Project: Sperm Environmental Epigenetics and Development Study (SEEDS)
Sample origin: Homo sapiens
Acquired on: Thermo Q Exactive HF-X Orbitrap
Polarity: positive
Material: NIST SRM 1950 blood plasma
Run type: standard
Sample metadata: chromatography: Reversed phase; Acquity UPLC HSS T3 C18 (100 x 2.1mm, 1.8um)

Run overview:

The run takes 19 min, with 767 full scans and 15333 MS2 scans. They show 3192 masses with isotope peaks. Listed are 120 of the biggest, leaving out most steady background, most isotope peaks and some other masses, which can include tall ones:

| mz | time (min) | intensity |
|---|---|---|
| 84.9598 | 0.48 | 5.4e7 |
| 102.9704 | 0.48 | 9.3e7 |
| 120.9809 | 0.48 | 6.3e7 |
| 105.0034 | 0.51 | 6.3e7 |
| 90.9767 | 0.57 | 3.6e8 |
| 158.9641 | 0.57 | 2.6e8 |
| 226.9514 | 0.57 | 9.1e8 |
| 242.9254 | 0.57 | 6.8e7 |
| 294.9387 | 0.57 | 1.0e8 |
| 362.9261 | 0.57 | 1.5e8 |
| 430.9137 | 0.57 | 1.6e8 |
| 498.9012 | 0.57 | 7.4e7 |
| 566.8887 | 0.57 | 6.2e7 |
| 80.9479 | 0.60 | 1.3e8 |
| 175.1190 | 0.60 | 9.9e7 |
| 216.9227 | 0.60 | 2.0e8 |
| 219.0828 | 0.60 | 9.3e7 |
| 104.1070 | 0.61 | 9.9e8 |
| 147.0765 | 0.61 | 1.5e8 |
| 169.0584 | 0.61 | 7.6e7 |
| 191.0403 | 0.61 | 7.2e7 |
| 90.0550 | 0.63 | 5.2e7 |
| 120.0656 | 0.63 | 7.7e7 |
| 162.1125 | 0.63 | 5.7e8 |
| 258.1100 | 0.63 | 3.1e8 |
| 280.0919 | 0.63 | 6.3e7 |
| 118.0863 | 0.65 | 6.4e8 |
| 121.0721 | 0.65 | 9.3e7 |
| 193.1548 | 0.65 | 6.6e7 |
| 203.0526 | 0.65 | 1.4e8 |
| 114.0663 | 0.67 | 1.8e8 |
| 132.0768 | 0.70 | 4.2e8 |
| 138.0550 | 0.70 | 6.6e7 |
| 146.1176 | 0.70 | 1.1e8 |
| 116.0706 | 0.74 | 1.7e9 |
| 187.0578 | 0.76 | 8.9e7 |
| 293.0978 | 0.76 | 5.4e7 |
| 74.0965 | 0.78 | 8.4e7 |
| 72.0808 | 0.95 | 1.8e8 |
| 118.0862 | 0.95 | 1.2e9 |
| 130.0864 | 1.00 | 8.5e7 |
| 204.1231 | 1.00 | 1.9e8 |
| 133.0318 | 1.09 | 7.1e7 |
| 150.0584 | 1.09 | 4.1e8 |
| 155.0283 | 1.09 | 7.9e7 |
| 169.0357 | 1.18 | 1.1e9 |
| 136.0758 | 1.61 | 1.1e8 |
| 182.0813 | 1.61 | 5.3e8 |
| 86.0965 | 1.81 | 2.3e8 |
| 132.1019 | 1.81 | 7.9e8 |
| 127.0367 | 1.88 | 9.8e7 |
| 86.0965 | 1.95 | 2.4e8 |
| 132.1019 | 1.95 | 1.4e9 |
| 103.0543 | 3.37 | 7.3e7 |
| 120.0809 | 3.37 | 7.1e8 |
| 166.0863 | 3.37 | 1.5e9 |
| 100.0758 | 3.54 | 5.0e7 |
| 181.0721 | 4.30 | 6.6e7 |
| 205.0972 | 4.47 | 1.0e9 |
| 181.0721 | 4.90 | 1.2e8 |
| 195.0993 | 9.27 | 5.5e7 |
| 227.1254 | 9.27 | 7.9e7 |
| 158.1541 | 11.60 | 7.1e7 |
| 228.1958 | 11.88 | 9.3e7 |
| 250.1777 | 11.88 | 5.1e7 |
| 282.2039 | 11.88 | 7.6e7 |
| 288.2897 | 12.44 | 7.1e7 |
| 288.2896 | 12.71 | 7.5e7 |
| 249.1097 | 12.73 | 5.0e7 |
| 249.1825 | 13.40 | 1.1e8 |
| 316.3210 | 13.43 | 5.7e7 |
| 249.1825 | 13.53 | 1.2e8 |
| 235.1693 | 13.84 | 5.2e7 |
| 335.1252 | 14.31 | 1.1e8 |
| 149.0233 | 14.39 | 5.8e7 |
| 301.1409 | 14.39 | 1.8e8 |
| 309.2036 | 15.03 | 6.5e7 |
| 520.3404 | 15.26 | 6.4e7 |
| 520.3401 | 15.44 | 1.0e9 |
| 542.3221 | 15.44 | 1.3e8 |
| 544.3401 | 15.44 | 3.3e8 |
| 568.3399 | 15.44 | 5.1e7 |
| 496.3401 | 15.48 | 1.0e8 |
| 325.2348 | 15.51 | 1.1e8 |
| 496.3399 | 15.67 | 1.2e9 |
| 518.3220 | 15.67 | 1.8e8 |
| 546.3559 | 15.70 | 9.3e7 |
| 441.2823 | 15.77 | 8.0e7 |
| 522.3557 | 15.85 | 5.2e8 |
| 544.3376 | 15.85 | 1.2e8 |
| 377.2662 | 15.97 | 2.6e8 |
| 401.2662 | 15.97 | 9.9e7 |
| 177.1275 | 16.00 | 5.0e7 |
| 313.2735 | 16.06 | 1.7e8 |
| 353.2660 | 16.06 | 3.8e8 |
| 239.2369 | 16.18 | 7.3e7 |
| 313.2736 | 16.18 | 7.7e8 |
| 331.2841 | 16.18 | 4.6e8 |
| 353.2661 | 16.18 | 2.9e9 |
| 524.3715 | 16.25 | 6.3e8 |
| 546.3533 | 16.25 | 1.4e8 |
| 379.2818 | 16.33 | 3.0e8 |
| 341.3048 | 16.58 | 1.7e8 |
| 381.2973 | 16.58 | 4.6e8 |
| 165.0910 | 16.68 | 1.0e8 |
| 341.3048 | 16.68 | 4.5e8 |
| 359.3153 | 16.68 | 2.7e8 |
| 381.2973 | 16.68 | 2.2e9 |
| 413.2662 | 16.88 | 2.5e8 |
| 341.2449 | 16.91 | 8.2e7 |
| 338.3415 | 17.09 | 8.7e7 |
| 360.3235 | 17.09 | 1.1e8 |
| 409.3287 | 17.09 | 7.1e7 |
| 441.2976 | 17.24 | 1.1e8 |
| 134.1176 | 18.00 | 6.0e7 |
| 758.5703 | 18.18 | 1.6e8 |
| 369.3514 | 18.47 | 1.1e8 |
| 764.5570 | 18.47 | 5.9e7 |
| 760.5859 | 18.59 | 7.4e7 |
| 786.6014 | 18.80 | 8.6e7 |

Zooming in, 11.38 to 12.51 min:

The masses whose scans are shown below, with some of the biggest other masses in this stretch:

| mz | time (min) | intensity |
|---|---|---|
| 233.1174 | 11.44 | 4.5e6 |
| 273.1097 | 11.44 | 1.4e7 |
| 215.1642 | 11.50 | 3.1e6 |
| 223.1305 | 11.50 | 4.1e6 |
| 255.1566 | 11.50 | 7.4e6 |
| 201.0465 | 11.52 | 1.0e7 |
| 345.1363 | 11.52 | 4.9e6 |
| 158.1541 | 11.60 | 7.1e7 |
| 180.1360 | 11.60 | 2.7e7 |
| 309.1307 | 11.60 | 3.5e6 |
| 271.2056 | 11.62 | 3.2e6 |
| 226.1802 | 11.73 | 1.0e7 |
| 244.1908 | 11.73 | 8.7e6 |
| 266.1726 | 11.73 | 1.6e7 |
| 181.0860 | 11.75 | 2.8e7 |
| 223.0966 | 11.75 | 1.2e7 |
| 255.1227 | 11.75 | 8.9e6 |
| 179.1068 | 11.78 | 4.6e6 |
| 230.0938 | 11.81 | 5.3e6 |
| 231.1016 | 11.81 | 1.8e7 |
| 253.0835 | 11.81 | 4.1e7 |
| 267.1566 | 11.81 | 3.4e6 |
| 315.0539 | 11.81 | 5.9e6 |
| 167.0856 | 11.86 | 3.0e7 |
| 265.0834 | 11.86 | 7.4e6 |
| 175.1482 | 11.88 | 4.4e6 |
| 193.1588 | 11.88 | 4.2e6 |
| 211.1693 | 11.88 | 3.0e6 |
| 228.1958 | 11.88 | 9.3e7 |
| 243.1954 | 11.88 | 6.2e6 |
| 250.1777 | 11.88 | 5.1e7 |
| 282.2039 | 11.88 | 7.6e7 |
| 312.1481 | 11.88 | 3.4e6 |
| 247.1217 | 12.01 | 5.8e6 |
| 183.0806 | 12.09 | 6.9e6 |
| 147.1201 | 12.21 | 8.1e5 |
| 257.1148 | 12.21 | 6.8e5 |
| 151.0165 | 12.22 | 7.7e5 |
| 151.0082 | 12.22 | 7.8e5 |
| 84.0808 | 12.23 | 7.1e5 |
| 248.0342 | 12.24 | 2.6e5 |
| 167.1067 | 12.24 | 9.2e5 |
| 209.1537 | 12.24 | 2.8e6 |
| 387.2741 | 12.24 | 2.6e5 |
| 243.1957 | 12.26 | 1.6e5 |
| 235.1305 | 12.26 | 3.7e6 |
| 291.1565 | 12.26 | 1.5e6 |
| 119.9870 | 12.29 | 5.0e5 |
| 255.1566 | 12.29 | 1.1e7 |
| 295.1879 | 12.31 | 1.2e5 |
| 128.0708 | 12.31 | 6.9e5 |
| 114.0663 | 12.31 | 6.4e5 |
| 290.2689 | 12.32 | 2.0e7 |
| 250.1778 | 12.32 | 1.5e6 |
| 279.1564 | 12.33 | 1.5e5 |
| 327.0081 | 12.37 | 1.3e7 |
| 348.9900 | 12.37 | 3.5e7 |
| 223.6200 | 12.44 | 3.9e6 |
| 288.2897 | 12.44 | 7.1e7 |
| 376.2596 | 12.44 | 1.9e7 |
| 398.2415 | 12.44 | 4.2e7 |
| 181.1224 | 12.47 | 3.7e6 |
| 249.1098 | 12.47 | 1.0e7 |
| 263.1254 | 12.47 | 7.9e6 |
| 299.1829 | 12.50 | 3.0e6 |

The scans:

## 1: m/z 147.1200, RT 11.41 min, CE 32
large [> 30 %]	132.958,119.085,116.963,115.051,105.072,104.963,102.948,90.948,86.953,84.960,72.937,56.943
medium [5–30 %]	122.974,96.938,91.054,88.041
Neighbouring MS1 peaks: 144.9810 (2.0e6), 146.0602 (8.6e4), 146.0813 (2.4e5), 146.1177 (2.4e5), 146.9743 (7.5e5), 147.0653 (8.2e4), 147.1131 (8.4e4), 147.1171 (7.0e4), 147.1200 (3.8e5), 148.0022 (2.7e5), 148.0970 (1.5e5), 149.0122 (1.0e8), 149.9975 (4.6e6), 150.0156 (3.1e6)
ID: No confident formula. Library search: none. The spectrum may be mixed.

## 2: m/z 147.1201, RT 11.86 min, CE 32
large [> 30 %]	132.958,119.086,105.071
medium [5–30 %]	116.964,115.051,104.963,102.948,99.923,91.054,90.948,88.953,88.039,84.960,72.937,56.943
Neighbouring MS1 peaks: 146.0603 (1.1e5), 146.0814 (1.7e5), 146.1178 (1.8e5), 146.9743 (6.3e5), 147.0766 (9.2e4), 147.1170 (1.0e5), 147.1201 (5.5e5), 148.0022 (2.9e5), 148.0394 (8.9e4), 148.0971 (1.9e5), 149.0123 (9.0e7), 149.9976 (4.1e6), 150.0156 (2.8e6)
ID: No confident formula. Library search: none. The spectrum may be mixed.

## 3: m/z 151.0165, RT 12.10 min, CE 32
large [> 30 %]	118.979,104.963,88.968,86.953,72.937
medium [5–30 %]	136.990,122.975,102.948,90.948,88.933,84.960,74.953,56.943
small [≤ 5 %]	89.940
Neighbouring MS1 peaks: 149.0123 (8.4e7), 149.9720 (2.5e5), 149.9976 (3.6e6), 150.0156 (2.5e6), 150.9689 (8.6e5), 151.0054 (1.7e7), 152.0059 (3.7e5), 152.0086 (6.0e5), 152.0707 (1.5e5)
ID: Likely inorganic or metal-containing ion. The spectrum may be mixed.

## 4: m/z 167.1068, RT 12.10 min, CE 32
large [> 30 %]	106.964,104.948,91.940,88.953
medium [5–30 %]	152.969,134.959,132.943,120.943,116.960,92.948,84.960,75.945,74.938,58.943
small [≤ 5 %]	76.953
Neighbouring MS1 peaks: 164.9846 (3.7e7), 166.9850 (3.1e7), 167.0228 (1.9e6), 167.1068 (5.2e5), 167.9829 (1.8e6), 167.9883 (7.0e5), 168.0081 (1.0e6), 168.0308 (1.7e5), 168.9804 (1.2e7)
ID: Likely inorganic or metal-containing ion. The spectrum may be mixed.

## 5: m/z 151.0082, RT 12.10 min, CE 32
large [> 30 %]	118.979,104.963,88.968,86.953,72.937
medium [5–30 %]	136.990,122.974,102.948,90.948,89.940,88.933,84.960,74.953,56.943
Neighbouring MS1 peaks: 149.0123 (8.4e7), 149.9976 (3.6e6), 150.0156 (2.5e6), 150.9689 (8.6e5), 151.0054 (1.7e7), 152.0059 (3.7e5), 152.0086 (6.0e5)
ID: Likely inorganic or metal-containing ion.

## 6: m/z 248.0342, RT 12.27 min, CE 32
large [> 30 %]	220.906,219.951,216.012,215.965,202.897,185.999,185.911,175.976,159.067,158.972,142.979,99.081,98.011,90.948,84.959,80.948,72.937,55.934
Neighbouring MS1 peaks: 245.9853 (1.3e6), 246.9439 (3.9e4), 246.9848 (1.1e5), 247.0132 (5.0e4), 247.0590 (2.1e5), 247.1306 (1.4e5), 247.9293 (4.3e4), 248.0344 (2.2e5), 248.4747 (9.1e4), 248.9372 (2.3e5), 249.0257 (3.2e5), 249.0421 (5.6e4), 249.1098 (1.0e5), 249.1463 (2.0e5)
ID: Likely inorganic or metal-containing ion.

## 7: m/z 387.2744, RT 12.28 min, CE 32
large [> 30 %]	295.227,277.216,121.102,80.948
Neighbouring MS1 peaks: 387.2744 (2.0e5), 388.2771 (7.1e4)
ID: Best ion formula, uncertain: C21H39O6+. Likely class: Fatty Acyls.
Assigned peaks:
  295.227 C18H31O3+ loss of C3H8O3
  277.216 C18H29O2+
Ranked candidates for C21H38O6 [M+H]+:
  CCOC(=O)C(C)(C)CCCCCC(=O)C(O)CCCCC(C)(C)C(=O)O (in silico) 0.06
  other 0.94

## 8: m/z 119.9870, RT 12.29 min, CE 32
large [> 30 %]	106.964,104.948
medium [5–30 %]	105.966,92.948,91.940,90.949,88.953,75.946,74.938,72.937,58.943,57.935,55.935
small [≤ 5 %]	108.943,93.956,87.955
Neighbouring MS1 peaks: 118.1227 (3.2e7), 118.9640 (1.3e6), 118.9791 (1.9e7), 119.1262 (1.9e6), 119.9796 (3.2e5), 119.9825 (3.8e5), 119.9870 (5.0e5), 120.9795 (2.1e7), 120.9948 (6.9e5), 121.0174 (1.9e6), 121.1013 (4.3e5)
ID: Likely inorganic or metal-containing ion. The spectrum may be mixed.

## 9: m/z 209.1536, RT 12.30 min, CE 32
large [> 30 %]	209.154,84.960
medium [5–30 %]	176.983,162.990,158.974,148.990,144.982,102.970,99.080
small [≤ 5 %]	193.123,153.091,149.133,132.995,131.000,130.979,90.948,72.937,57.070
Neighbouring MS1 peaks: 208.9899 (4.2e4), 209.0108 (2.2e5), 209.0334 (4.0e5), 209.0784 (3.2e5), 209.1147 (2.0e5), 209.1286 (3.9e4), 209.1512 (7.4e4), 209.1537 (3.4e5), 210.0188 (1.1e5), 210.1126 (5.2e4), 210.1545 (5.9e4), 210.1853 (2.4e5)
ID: Ion formula C13H21O2+; adduct and structure open. This ion alone may not settle the call. The spectrum may be mixed.

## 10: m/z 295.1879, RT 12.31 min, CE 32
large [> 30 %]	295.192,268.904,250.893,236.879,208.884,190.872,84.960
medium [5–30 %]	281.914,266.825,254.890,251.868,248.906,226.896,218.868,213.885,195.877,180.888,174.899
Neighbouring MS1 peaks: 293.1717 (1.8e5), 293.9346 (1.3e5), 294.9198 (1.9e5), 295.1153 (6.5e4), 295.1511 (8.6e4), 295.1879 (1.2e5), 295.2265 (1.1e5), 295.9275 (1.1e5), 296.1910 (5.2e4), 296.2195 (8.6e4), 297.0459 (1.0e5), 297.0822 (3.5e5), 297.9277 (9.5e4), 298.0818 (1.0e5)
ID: Likely inorganic or metal-containing ion. The spectrum may be mixed.

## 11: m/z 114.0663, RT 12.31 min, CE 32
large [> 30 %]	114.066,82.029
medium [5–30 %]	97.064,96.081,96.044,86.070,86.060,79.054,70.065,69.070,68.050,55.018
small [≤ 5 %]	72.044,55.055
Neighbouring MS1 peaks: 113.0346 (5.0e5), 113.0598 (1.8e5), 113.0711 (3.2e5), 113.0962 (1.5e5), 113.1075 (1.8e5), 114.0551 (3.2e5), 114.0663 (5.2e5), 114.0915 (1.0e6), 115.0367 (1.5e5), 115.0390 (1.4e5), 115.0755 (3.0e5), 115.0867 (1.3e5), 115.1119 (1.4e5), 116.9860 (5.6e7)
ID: Best ion formula, uncertain: C4H8N3O+. The spectrum may be mixed.

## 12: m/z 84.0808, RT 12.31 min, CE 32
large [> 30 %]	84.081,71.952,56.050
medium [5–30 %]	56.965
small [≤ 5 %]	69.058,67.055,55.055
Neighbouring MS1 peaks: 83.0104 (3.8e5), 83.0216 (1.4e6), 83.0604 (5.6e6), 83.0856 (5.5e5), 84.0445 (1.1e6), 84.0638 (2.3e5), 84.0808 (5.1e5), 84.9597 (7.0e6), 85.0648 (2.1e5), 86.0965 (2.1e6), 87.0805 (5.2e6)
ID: Ion formula C5H10N+; adduct and structure open. The spectrum may be mixed.

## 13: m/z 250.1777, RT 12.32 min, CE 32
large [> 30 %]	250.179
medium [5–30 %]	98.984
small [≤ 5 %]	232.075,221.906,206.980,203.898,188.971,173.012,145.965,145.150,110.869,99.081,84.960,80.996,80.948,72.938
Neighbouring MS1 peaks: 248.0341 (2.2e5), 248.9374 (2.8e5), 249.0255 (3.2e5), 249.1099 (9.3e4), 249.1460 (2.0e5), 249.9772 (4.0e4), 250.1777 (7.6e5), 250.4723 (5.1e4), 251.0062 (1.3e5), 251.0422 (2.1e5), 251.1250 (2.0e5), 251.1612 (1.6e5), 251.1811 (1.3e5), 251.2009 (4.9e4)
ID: Ion formula C13H25NNaO2+; adduct and structure open. This ion alone may not settle the call.

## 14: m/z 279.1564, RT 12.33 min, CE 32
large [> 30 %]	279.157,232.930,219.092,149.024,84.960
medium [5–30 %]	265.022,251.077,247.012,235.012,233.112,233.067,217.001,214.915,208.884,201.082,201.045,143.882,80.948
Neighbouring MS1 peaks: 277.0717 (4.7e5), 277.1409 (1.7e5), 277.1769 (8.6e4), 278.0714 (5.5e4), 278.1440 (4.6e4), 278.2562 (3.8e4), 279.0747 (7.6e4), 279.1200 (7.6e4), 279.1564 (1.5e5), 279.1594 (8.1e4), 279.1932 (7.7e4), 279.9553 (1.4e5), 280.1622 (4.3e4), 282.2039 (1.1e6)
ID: Best ion formula, uncertain: C14H24NaO4+. This ion alone may not settle the call. Some main peaks are unassigned, so the spectrum may be mixed. The spectrum may be mixed.

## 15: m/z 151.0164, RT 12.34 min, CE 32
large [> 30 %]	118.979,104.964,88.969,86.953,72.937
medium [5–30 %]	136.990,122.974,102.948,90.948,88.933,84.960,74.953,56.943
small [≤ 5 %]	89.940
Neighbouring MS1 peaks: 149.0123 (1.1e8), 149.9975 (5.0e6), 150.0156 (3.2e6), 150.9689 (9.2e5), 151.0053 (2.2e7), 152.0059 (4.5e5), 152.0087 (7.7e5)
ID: Likely inorganic or metal-containing ion. The spectrum may be mixed.

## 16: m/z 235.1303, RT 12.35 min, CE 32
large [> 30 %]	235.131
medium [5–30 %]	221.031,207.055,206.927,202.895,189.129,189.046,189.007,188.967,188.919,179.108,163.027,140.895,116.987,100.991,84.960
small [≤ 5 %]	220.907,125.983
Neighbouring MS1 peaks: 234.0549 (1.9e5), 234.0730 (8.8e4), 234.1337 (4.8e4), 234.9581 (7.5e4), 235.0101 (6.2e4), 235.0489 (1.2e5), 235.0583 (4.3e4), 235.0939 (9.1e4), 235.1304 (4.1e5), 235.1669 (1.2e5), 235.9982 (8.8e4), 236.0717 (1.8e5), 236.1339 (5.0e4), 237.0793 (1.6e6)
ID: Ion formula C12H20NaO3+; adduct and structure open. This ion alone may not settle the call. The spectrum may be mixed.

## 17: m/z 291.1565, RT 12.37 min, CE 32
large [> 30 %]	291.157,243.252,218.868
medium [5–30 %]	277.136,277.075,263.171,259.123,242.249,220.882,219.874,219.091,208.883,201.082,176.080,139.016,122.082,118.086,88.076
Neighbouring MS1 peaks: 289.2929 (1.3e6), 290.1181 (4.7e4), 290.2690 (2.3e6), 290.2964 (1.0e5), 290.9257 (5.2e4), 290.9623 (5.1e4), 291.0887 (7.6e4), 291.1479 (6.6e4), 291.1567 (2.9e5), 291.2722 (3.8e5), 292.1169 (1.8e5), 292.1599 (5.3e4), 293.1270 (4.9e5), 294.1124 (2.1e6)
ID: Best ion formula, uncertain: C15H24NaO4+. This scan alone may not settle the call. The spectrum may be mixed.

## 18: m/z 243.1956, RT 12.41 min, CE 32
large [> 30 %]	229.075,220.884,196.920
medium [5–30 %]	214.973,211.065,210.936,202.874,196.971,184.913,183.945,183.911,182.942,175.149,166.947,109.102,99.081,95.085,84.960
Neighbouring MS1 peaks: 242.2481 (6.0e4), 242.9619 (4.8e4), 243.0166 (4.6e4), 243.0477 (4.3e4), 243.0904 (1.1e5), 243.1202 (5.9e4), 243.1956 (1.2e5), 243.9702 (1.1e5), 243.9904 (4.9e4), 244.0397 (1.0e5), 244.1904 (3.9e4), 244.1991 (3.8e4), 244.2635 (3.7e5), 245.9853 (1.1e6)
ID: Low-mass fragments fit 109.102 C8H13+, 99.081 C6H11O+, 95.085 C7H11+. No confident formula. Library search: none. The spectrum may be mixed.

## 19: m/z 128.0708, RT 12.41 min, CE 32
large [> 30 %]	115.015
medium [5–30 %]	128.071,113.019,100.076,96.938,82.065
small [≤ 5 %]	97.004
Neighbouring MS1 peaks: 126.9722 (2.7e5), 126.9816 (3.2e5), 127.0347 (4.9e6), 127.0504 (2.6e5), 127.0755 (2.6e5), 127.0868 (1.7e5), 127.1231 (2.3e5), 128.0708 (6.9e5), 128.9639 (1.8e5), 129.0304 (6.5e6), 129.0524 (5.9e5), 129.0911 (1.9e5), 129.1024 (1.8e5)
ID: Ion formula C6H10NO2+; adduct and structure open. This scan alone may not settle the call. Some main peaks are unassigned, so the spectrum may be mixed.

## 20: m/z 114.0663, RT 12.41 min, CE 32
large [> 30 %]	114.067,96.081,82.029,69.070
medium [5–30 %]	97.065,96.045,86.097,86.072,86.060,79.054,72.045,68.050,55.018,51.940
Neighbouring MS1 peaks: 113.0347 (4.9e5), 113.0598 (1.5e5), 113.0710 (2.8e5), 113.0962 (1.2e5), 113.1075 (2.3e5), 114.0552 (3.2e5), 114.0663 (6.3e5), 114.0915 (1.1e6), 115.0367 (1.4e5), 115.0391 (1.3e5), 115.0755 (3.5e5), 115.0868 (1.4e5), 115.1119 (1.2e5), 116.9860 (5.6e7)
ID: Ion formula C4H8N3O+; adduct and structure open. The spectrum may be mixed.

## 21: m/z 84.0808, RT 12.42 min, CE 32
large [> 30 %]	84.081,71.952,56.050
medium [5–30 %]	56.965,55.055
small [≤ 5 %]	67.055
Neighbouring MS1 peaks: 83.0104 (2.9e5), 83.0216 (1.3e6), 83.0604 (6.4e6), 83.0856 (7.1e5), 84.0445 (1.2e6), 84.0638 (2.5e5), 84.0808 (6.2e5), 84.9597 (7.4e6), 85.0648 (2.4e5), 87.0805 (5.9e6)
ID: Ion formula C5H10N+; adduct and structure open. This scan alone may not settle the call. The spectrum may be mixed.

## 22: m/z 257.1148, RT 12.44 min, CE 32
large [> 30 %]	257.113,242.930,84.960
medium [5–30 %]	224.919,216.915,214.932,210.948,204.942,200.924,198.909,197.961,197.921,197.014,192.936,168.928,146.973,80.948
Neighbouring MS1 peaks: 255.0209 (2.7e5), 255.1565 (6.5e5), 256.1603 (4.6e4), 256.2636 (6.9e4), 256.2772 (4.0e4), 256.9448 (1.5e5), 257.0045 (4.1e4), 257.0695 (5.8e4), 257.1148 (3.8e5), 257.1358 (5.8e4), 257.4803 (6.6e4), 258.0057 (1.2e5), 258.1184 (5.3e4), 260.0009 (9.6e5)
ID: Likely inorganic or metal-containing ion.

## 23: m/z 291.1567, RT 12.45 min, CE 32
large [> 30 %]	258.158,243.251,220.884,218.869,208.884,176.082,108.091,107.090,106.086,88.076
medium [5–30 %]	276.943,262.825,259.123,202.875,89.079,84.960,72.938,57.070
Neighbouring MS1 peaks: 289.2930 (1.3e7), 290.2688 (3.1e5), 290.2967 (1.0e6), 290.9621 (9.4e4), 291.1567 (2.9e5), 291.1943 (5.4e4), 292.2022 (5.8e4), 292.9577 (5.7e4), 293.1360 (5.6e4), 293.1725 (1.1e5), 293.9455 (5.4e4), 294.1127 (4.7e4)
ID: Best ion formula, uncertain: C15H24NaO4+. This scan alone may not settle the call.

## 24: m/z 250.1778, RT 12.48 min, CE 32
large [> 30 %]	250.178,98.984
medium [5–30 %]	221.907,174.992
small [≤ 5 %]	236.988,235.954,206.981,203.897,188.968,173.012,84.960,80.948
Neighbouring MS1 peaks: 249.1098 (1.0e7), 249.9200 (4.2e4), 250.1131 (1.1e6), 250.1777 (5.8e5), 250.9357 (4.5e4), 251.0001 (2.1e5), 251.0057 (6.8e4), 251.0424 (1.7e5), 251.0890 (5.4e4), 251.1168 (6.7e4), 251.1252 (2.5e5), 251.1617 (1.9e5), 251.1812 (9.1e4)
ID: Ion formula C13H25NNaO2+; adduct and structure open. This ion alone may not settle the call. The spectrum may be mixed.

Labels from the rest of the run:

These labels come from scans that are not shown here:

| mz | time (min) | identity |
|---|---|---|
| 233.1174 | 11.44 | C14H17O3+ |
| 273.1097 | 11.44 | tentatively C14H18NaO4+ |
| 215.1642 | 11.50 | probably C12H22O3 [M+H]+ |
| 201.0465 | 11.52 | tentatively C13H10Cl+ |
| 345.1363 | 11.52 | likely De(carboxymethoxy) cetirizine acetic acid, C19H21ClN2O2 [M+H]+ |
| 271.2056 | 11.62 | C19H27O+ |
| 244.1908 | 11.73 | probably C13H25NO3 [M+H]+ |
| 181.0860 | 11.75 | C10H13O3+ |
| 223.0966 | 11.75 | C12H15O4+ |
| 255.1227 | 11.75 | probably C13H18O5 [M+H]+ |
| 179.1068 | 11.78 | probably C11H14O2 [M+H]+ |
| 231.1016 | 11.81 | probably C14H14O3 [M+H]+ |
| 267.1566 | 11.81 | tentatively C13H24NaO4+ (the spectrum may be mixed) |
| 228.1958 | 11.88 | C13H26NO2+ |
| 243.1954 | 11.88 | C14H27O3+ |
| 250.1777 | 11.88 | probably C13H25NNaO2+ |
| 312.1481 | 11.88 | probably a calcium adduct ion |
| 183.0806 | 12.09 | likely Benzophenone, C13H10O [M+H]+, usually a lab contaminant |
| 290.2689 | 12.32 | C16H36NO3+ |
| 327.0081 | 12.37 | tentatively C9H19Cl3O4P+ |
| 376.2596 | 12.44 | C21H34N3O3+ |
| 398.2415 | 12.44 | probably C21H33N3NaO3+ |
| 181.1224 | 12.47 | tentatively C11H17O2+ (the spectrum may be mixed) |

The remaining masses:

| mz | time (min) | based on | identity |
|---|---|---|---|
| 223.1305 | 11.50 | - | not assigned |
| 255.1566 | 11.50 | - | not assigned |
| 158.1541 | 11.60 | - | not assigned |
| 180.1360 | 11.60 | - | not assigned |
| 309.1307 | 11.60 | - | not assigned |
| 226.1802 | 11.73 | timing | probably [M+H-H2O]+ of the molecule that gives 244.1908 (C13H25NO3) |
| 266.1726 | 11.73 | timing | probably [M+Na]+ of the molecule that gives 244.1908 (C13H25NO3) |
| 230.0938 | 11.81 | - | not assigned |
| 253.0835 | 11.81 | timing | probably [M+Na]+ of the molecule that gives 231.1016 (C14H14O3) |
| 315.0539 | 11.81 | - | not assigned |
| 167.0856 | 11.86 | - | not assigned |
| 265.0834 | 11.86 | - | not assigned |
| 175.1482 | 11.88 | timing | probably [M+H-2H2O]+ of the molecule that gives 228.1958 (C13H22O2) |
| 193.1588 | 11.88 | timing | probably [M+H-H2O]+ of the molecule that gives 228.1958 (C13H22O2) |
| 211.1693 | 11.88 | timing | probably [M+H]+ of the molecule that gives 228.1958 (C13H22O2) |
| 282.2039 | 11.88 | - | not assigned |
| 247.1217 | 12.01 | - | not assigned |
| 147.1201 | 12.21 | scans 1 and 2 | not assigned |
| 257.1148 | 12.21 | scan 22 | probably an inorganic or metal-containing ion |
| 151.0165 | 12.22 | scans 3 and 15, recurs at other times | probably an inorganic or metal-containing ion (perhaps background, or a peak's tail) |
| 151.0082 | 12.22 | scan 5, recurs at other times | probably an inorganic or metal-containing ion (perhaps background, or a peak's tail) |
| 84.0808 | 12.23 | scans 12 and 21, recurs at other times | probably C5H10N+ (the spectrum may be mixed) (perhaps background, or a peak's tail) |
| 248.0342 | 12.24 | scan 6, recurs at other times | probably an inorganic or metal-containing ion (perhaps background, or a peak's tail) |
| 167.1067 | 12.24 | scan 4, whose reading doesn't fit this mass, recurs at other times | not assigned (perhaps background, or a peak's tail) |
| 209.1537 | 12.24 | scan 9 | probably C13H21O2+ (the spectrum may be mixed) |
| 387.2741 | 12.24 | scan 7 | tentatively C21H39O6+ |
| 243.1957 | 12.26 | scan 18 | not assigned |
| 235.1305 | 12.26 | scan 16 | probably C12H20NaO3+ (the spectrum may be mixed) |
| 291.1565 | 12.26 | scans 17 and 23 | tentatively C15H24NaO4+ (the spectrum may be mixed) |
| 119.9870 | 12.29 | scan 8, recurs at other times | probably an inorganic or metal-containing ion (perhaps background, or a peak's tail) |
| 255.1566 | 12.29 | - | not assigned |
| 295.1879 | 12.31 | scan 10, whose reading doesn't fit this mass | not assigned |
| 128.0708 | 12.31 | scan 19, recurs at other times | probably C6H10NO2+ (the spectrum may be mixed) (perhaps background, or a peak's tail) |
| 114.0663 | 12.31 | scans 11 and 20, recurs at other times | tentatively C4H8N3O+ (the spectrum may be mixed) (perhaps background, or a peak's tail) |
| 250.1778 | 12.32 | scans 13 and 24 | probably C13H25NNaO2+ |
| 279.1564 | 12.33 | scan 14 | tentatively C14H24NaO4+ (the spectrum may be mixed) |
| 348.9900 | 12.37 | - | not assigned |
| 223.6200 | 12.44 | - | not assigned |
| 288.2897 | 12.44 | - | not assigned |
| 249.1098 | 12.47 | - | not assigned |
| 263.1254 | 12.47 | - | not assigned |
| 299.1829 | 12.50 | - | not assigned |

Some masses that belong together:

- At 11.73 min, 3 masses probably come from one molecule, C13H25NO3: 244.1908 [M+H]+, 266.1726 [M+Na]+ and 226.1802 [M+H-H2O]+.
- At 11.81 min, 2 masses probably come from one molecule, C14H14O3: 231.1016 [M+H]+ and 253.0835 [M+Na]+.
- At 11.88 min, 4 masses probably come from one molecule, C13H22O2: 228.1958 [M+NH4]+, 211.1693 [M+H]+, 193.1588 [M+H-H2O]+ and 175.1482 [M+H-2H2O]+.